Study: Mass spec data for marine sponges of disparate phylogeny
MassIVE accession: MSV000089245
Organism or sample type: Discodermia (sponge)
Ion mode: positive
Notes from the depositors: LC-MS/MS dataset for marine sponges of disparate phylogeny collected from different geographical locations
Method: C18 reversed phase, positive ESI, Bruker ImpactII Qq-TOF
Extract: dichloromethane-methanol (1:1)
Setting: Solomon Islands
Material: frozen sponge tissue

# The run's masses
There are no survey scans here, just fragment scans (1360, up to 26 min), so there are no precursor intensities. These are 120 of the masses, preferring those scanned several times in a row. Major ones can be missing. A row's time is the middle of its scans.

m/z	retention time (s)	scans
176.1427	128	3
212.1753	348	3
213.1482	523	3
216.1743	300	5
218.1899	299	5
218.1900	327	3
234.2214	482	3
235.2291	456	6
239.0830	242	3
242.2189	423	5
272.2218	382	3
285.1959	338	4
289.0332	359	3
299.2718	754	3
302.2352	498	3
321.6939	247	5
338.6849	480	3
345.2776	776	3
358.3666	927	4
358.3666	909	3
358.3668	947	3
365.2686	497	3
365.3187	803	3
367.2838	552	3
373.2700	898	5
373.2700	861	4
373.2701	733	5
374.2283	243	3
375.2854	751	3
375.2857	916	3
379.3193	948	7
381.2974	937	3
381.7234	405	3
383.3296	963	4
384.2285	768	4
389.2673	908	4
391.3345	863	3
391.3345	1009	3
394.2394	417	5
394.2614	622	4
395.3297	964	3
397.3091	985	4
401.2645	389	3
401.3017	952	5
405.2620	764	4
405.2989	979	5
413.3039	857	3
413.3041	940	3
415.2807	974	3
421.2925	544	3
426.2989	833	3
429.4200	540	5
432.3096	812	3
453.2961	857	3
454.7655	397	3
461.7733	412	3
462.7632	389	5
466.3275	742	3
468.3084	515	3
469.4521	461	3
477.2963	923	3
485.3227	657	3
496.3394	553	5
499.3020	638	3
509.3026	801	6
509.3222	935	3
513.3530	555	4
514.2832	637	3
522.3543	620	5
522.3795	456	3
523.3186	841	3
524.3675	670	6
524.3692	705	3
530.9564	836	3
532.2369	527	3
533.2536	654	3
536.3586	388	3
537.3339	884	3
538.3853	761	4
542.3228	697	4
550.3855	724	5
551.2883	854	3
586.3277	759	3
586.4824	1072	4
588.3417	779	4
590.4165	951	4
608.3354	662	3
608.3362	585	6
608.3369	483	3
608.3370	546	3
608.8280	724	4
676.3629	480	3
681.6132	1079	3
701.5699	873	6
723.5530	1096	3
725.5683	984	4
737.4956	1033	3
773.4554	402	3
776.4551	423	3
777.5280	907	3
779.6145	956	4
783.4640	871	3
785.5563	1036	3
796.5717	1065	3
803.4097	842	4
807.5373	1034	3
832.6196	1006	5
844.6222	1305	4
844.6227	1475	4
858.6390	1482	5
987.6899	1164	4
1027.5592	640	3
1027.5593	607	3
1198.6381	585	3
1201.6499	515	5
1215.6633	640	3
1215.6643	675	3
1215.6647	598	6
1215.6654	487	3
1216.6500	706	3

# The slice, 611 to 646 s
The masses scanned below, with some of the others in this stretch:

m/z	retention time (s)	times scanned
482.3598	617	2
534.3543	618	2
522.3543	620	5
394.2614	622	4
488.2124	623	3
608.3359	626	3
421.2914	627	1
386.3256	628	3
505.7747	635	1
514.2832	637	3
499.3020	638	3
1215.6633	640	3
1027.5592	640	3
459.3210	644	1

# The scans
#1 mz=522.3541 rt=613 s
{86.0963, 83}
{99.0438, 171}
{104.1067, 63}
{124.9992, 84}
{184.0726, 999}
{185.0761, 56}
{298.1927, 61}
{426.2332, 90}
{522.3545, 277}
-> lysophosphatidylcholine; LPC 18:1; C26H52NO7P; [M+H]+.
Peak assignments:
- 522.3545: C26H53NO7P+ precursor
- 184.0726: C5H15NO4P+
- 124.9992: C2H6O4P+
- 104.1067: C5H14NO+
- 99.0438: C5H7O2+
- 86.0963: C5H12N+

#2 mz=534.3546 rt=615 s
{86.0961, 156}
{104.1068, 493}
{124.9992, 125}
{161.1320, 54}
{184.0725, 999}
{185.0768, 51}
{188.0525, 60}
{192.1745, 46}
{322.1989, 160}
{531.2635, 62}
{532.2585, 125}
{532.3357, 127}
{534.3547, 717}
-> lysophosphatidylcholine; LPC 19:2; C27H52NO7P; [M+H]+.
Peak assignments:
- 534.3547: C27H53NO7P+ precursor
- 192.1745: C13H22N+
- 184.0725: C5H15NO4P+
- 161.1320: C12H17+
- 124.9992: C2H6O4P+
- 104.1068: C5H14NO+
- 86.0961: C5H12N+

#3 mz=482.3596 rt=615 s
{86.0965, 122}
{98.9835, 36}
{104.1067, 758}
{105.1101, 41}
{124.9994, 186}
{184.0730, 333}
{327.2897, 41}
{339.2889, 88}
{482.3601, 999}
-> Lipid LPC O-16:0 (C24H52NO6P, [M+H]+), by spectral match. Branching and the place of the chain on the backbone are not determined. Belongs to ether lysophosphatidylcholine.
Peak assignments:
- 482.3601: C24H53NO6P+ precursor
- 184.0730: C5H15NO4P+
- 124.9994: C2H6O4P+
- 104.1067: C5H14NO+
- 98.9835: H4O4P+
- 86.0965: C5H12N+

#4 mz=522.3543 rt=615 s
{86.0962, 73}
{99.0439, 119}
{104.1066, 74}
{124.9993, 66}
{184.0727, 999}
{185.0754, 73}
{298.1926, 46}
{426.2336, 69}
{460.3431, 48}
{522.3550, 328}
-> lysophosphatidylcholine; LPC 18:1; C26H52NO7P; [M+H]+.
Peak assignments:
- 522.3550: C26H53NO7P+ precursor
- 184.0727: C5H15NO4P+
- 124.9993: C2H6O4P+
- 104.1066: C5H14NO+
- 99.0439: C5H7O2+
- 86.0962: C5H12N+

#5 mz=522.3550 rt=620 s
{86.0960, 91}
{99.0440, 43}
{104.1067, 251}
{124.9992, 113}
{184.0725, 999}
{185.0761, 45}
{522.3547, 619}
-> [M+H]+ of LPC 18:1, C26H52NO7P (rule-based lipid annotation). Double-bond position and branching are not determined.
Peak assignments:
- 522.3547: C26H53NO7P+ precursor
- 184.0725: C5H15NO4P+
- 124.9992: C2H6O4P+
- 104.1067: C5H14NO+
- 99.0440: C5H7O2+
- 86.0960: C5H12N+

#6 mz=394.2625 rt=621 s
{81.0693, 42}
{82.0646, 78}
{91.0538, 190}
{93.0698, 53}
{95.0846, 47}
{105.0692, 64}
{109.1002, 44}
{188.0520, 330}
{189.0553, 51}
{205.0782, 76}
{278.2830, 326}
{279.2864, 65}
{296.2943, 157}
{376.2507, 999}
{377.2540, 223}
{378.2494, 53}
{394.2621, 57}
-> Likely formula C19H39NO5S ([M+H]+, ion C19H40NO5S+). (p = 0.99). Likely class: Organic sulfuric acids and derivatives.
Peak assignments:
- 394.2621: C19H40NO5S+ precursor
- 376.2507: C19H38NO4S+ (H2O lost)
- 296.2943: C19H38NO+ (H2O4S lost)
- 109.1002: C8H13+
- 105.0692: C8H9+
- 95.0846: C7H11+
- 93.0698: C7H9+
- 91.0538: C7H7+
- 82.0646: C5H8N+
- 81.0693: C6H9+

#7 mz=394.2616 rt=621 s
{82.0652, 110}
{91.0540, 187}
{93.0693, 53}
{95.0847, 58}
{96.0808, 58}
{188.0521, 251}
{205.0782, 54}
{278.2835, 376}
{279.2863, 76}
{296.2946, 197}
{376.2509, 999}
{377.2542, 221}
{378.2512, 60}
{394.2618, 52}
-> Likely formula C19H39NO5S ([M+H]+, ion C19H40NO5S+). (p = 0.99). Likely class: Organic sulfuric acids and derivatives.
Peak assignments:
- 394.2618: C19H40NO5S+ precursor
- 376.2509: C19H38NO4S+ (H2O lost)
- 296.2946: C19H38NO+ (H2O4S lost)
- 96.0808: C6H10N+
- 95.0847: C7H11+
- 93.0693: C7H9+
- 91.0540: C7H7+
- 82.0652: C5H8N+

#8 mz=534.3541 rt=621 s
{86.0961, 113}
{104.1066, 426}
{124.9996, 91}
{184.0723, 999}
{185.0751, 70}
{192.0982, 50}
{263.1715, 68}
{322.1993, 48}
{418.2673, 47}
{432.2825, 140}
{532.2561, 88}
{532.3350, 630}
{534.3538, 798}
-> Level 3: LPC 19:2 | C27H52NO7P | [M+H]+.
Peak assignments:
- 534.3538: C27H53NO7P+ precursor
- 418.2673: C21H41NO5P+
- 184.0723: C5H15NO4P+
- 124.9996: C2H6O4P+
- 104.1066: C5H14NO+
- 86.0961: C5H12N+

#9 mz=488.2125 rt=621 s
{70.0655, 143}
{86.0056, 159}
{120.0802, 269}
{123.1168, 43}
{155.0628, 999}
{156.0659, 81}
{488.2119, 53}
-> Ion formula probably C26H35ClN3O2S+. (p = 0.83). Likely class: Carboxylic acids and derivatives.
Peak assignments:
- 488.2119: C26H35ClN3O2S+ precursor
- 155.0628: C7H11N2S+
- 123.1168: C9H15+
- 120.0802: C8H10N+
- 86.0056: C3H4NS+
- 70.0655: C4H8N+

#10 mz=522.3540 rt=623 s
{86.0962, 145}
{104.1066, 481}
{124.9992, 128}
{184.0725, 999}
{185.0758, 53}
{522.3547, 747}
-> [M+H]+ of LPC 18:1, C26H52NO7P (rule-based lipid annotation).
Peak assignments:
- 522.3547: C26H53NO7P+ precursor
- 184.0725: C5H15NO4P+
- 124.9992: C2H6O4P+
- 104.1066: C5H14NO+
- 86.0962: C5H12N+

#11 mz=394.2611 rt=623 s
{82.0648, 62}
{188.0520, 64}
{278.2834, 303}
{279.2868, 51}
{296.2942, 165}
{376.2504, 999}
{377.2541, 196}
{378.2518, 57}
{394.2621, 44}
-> Likely formula C19H39NO5S ([M+H]+, ion C19H40NO5S+). (p = 0.99). Likely class: Organic sulfuric acids and derivatives.
Peak assignments:
- 394.2621: C19H40NO5S+ precursor
- 376.2504: C19H38NO4S+ (H2O lost)
- 296.2942: C19H38NO+ (H2O4S lost)
- 82.0648: C5H8N+

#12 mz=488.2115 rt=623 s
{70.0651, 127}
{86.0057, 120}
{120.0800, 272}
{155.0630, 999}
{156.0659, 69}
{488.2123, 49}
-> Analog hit: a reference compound | C#CCCCC(=CCl)CCC(C)C(=O)N=C(C(=O)N1CCCC1c1nccs1)C(C)C | [M+H]+ | delta +26.0157 | +C2H2. 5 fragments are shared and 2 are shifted. So [M+H]+ of C26H34ClN3O2S. Suggests C2H2 more (two carbons and a double bond). The link is tentative.
Peak assignments:
- 488.2123: C26H35ClN3O2S+ precursor
- 155.0630: C7H11N2S+
- 86.0057: C3H4NS+
- 70.0651: C4H8N+

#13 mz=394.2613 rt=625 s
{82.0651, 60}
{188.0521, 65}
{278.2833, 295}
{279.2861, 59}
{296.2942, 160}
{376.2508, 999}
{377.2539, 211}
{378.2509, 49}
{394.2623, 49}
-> Likely formula C19H39NO5S ([M+H]+, ion C19H40NO5S+). (p = 0.99). Likely class: Organic sulfuric acids and derivatives.
Peak assignments:
- 394.2623: C19H40NO5S+ precursor
- 376.2508: C19H38NO4S+ (H2O lost)
- 296.2942: C19H38NO+ (H2O4S lost)
- 82.0651: C5H8N+

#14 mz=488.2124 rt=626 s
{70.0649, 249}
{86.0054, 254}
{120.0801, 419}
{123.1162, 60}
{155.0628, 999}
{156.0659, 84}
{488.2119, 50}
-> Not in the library, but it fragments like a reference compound (CC(C)C(=NC(=O)C(C)CCC(=CCl)Cc1ccccc1)C(=O)N1CCCC1c1nccs1) offset by +2.0157 = +H2. (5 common, 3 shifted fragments) Formula C26H34ClN3O2S, [M+H]+. The link is tentative.
Peak assignments:
- 488.2119: C26H35ClN3O2S+ precursor
- 155.0628: C7H11N2S+
- 86.0054: C3H4NS+
- 70.0649: C4H8N+

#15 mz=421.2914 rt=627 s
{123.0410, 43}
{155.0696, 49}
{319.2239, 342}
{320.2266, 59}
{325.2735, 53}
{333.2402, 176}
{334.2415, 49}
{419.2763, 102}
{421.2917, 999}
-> Likely formula C23H42O5 ([M+Na]+, ion C23H42NaO5+). (p = 0.97).
Peak assignments:
- 421.2917: C23H42NaO5+ precursor
- 325.2735: C20H37O3+ (C3H5NaO2 lost)
- 155.0696: C8H11O3+
- 123.0410: C5H8NaO2+

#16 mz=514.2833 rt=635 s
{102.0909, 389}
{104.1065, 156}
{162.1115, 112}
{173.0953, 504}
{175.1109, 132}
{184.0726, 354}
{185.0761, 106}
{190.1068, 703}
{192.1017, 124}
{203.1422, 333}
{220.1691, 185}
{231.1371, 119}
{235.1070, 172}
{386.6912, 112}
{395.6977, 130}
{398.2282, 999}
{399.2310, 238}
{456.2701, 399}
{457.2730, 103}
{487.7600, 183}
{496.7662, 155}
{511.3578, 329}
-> Small ions: 104.1065 C5H14NO+. Formula: undetermined. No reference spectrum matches.

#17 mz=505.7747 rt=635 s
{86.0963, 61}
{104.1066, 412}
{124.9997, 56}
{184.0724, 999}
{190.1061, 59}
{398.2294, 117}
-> Small ions: 104.1066 C5H14NO+, 86.0963 C5H12N+. Formula: undetermined. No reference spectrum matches.

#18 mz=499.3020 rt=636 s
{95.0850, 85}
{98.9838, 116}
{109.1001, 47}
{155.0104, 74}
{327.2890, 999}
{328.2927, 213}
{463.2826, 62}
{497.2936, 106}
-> A weak lead: LPG 17:0, C23H47O9P, [M+H]+. (p = 0.95).
Peak assignments:
- 463.2826: C23H44O7P+ (2 H2O lost)
- 327.2890: C20H39O3+
- 155.0104: C3H8O5P+
- 109.1001: C8H13+
- 98.9838: H4O4P+
- 95.0850: C7H11+

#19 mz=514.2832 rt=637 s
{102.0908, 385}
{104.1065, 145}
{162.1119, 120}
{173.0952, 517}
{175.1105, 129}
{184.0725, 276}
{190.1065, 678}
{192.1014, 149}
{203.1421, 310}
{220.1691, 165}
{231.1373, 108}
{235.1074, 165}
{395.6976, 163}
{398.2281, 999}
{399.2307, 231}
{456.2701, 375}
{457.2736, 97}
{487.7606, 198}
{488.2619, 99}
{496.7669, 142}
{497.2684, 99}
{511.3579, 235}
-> Small ions: 104.1065 C5H14NO+. Formula: undetermined. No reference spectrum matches.

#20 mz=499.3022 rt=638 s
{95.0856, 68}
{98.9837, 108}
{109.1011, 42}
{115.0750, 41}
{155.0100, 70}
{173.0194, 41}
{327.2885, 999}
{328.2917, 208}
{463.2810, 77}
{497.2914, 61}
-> A weak lead: LPG 17:0, C23H47O9P, [M+H]+. (p = 0.96).
Peak assignments:
- 463.2810: C23H44O7P+ (2 H2O lost)
- 327.2885: C20H39O3+
- 173.0194: C3H10O6P+
- 155.0100: C3H8O5P+
- 115.0750: C6H11O2+
- 109.1011: C8H13+
- 98.9837: H4O4P+
- 95.0856: C7H11+

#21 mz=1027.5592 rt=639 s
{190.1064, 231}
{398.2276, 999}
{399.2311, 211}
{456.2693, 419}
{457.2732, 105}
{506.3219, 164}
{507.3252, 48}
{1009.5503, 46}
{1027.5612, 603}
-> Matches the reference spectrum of calyculinamide. Formula C50H83N4O16P, ion [M+H]+, structure C(O)(C(=O)NCCC(C)c1nc(C=CCC2OC3(CC(O)C2C)OC(C(CC(O)C(C)C(O)C(C)C=C(C)C(C)=CC=CC(C)=CC(N)=O)OC)C(OP(=O)(O)O)C3(C)C)co1)C(O)C(COC)N(C)C. Compound class: Prenol lipids.
Peak assignments:
- 1027.5612: C50H84N4O16P+ precursor
- 1009.5503: C50H82N4O15P+ (H2O lost)
- 190.1064: C8H16NO4+ (piece *C(=O)C(O)C(O)C(COC)N(C)C)

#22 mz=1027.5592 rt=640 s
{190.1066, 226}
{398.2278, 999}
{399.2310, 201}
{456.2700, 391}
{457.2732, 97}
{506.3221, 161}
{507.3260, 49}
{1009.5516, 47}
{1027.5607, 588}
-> [M+H]+, C50H83N4O16P, COCC(C(O)C(O)C(=O)NCCC(C)c1nc(C=CCC2OC3(CC(O)C2C)OC(C(CC(O)C(C)C(O)C(C)C=C(C)C(C)=CC=CC(C)=CC(N)=O)OC)C(OP(=O)(O)O)C3(C)C)co1)N(C)C, calyculinamide [level 2]. Compound class: Lipids and lipid-like molecules > Prenol lipids.
Peak assignments:
- 1027.5607: C50H84N4O16P+ precursor
- 1009.5516: C50H82N4O15P+ (H2O lost)
- 190.1066: C8H16NO4+ (piece *C(=O)C(O)C(O)C(COC)N(C)C)

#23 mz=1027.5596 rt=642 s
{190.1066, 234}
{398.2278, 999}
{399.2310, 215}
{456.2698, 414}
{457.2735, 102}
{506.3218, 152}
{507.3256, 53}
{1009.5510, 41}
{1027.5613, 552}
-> Putatively calyculinamide (C50H83N4O16P, [M+H]+): COCC(C(O)C(O)C(=O)NCCC(C)c1nc(C=CCC2OC3(CC(O)C2C)OC(C(CC(O)C(C)C(O)C(C)C=C(C)C(C)=CC=CC(C)=CC(N)=O)OC)C(OP(=O)(O)O)C3(C)C)co1)N(C)C. Compound class: Prenol lipids.
Peak assignments:
- 1027.5613: C50H84N4O16P+ precursor
- 1009.5510: C50H82N4O15P+ (H2O lost)
- 190.1066: C8H16NO4+ (piece *C(=O)C(O)C(O)C(COC)N(C)C)

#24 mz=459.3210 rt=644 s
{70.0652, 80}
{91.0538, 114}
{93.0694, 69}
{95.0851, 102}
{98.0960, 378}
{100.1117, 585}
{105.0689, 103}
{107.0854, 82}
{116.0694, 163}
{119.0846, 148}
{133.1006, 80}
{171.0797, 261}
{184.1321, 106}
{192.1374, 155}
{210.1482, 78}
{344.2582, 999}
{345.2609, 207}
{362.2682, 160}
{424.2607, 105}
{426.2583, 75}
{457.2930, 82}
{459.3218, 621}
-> Likely formula C27H42N2O4 ([M+H]+, ion C27H43N2O4+). (p = 0.94).
Peak assignments:
- 459.3218: C27H43N2O4+ precursor
- 362.2682: C22H36NO3+ (C5H7NO lost)
- 344.2582: C22H34NO2+
- 210.1482: C12H20NO2+
- 192.1374: C12H18NO+
- 184.1321: C10H18NO2+
- 171.0797: C12H11O+
- 133.1006: C10H13+
- 119.0846: C9H11+
- 116.0694: C5H10NO2+
- 107.0854: C8H11+
- 105.0689: C8H9+
- 100.1117: C6H14N+
- 98.0960: C6H12N+
- 95.0851: C7H11+
- 93.0694: C7H9+
- 91.0538: C7H7+
- 70.0652: C4H8N+

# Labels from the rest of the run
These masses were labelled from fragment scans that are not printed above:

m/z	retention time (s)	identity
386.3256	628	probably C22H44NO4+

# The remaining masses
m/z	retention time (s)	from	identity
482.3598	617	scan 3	putatively LPC O-16:0, C24H52NO6P [M+H]+
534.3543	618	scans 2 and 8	LPC 19:2, C27H52NO7P [M+H]+
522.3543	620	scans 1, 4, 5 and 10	LPC 18:1, C26H52NO7P [M+H]+
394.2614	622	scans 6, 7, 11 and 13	probably C19H39NO5S [M+H]+
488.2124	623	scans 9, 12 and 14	probably C26H34ClN3O2S [M+H]+
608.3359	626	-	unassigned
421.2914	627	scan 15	probably C23H42O5 [M+Na]+
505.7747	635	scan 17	unassigned
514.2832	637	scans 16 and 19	unassigned
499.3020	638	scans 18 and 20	tentatively LPG 17:0, C23H47O9P [M+H]+
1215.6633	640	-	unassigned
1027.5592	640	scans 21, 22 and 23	putatively calyculinamide, C50H83N4O16P [M+H]+
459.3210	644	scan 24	probably C27H42N2O4 [M+H]+